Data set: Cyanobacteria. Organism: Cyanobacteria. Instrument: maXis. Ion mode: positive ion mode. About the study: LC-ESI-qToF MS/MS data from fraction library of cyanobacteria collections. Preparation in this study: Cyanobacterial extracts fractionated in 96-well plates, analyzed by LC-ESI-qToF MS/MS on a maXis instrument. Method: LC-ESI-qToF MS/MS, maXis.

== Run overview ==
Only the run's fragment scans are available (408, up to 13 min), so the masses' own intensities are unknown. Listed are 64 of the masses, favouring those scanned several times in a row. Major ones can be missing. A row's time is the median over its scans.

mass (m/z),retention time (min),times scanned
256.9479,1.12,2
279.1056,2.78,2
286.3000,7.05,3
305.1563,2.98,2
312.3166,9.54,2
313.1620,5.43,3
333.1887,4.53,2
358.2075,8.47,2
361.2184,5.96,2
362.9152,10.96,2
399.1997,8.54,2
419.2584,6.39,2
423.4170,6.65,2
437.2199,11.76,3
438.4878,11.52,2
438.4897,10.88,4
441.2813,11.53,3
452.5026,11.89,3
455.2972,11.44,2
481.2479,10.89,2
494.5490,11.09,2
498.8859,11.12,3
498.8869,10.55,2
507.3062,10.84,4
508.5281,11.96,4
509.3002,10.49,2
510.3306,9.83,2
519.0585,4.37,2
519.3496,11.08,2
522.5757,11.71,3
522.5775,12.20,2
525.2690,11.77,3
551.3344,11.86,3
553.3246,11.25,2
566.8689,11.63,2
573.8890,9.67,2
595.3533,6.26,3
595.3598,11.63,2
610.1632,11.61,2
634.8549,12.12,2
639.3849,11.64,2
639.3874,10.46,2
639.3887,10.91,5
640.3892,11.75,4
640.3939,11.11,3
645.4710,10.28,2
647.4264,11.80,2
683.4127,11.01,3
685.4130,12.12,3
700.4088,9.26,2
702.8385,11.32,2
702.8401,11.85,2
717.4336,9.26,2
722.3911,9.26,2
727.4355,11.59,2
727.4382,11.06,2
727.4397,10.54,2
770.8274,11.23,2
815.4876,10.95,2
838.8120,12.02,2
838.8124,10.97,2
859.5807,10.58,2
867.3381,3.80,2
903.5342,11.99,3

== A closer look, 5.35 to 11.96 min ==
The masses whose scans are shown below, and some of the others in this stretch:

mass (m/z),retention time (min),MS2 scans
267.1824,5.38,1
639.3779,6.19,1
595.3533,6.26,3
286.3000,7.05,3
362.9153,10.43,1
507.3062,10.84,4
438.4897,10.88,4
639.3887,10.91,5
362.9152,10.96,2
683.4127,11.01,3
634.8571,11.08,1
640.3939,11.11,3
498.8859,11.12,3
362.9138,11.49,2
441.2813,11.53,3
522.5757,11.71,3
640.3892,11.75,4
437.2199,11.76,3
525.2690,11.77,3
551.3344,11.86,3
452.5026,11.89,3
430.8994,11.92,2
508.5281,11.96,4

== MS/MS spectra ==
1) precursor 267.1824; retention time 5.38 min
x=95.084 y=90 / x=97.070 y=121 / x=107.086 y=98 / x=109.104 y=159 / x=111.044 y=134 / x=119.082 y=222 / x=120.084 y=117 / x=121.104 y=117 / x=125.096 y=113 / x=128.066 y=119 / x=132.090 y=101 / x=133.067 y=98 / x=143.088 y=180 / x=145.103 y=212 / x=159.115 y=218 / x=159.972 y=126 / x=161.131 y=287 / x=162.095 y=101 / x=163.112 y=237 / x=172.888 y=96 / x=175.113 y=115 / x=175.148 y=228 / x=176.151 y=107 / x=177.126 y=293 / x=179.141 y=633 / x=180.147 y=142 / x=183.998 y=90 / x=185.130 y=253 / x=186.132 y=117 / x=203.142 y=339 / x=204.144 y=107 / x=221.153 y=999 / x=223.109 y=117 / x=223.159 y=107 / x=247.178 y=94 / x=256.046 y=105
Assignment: Ion formula probably C16H24N2Na+. Some main peaks are unassigned, so the spectrum may be mixed.

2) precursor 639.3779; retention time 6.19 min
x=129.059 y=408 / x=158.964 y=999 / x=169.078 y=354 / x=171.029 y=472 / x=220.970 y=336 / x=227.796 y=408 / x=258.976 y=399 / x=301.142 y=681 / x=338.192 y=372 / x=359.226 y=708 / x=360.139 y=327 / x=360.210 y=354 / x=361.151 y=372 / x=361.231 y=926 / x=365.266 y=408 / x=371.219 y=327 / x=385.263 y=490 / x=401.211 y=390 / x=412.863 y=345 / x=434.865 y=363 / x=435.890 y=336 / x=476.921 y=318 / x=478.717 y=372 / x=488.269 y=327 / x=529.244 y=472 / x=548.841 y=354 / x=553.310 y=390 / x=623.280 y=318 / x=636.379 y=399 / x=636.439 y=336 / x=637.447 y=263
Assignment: Ion formula probably C35H51N4O7+. Another ion of the same compound would help confirm this. (p = 0.55).
Assigned peaks: m/z 169.078 C11H9N2+; m/z 488.269 C27H38NO7+

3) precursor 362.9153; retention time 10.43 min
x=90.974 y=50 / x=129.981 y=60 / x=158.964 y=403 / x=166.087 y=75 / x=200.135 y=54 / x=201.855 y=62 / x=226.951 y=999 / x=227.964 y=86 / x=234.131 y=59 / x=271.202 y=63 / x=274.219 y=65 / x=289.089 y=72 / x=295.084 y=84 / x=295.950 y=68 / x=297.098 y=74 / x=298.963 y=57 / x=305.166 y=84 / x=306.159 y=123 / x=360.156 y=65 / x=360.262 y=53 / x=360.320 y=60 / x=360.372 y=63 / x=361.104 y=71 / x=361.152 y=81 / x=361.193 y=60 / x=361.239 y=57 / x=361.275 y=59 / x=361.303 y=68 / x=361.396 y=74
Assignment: Reads as inorganic or metal-containing ion. A better scan would help confirm this. (p = 0.72)

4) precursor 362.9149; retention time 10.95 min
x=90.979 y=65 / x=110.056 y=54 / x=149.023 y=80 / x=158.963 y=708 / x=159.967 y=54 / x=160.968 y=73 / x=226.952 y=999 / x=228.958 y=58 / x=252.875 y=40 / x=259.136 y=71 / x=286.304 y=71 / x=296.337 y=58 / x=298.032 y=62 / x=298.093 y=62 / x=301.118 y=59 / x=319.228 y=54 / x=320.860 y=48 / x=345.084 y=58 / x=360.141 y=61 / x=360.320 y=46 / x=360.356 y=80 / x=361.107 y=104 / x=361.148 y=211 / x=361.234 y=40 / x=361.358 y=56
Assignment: Reads as inorganic or metal-containing ion. (p = 0.80)

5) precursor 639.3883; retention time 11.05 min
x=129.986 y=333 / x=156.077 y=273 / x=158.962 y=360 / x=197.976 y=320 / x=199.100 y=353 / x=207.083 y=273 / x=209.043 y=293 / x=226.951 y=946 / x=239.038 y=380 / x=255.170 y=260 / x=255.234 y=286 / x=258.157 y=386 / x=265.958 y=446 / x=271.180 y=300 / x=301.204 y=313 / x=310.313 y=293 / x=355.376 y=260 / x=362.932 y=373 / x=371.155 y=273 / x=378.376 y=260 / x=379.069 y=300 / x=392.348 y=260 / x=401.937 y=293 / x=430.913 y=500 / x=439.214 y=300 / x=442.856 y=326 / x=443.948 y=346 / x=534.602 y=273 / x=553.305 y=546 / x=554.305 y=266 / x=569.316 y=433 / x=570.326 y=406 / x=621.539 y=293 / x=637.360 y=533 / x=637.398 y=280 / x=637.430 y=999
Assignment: Ion formula probably C36H56NaO8+. A better scan would help confirm this.

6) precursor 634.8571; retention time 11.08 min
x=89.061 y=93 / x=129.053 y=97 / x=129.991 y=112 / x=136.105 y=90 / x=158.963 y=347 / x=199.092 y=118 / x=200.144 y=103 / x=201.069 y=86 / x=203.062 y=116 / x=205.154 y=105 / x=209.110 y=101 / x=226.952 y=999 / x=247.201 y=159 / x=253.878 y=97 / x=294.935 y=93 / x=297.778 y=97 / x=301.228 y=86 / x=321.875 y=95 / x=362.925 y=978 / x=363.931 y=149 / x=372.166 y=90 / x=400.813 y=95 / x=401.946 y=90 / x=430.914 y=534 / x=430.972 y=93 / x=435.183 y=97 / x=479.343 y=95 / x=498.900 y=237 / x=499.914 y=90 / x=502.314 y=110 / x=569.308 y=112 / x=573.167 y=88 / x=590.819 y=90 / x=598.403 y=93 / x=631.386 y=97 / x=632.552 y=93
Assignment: Reads as inorganic or metal-containing ion. A better scan would help confirm this. (p = 0.78)

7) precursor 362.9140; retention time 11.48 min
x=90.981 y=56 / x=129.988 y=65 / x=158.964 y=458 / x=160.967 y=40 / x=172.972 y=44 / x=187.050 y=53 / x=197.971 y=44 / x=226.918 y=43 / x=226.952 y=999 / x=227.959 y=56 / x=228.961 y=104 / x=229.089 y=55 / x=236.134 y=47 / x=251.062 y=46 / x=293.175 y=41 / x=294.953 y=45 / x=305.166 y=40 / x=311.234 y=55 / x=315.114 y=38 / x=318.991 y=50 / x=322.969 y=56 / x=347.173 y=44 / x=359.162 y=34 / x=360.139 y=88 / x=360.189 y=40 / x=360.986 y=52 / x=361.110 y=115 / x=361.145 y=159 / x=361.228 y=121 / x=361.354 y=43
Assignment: Reads as inorganic or metal-containing ion. (p = 0.80)

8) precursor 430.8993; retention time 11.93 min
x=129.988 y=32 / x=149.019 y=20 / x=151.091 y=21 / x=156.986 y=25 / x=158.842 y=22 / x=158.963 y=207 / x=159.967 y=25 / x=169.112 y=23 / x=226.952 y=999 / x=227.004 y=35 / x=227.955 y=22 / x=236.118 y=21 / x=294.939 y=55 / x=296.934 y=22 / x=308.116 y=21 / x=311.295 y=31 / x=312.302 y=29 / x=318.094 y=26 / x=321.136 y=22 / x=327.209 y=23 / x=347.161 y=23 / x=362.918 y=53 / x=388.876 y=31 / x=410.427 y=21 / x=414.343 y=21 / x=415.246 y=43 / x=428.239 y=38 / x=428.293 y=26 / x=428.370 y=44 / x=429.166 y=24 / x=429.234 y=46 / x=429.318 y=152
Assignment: Reads as inorganic or metal-containing ion. A better scan would help confirm this. (p = 0.63)

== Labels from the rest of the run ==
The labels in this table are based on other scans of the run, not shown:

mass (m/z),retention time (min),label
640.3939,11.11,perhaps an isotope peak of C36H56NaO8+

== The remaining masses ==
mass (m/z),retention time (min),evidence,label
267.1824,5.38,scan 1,tentatively C16H24N2Na+ (the spectrum may be mixed)
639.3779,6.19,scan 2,tentatively C35H51N4O7+
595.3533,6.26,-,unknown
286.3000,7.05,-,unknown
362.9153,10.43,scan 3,probably an inorganic or metal-containing ion
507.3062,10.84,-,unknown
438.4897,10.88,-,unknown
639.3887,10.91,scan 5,"tentatively C36H56NaO8+, in a PEG-type series, so probably a contaminant"
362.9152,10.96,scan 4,probably an inorganic or metal-containing ion
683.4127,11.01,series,"likely an ethoxylated polymer, in a series with steps of C2H4O"
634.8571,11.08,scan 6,probably an inorganic or metal-containing ion
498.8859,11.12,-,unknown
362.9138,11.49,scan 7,probably an inorganic or metal-containing ion
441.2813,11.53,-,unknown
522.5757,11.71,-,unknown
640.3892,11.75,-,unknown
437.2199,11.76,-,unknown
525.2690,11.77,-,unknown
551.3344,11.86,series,"likely an ethoxylated polymer, in a series with steps of C2H4O"
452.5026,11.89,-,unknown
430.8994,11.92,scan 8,probably an inorganic or metal-containing ion
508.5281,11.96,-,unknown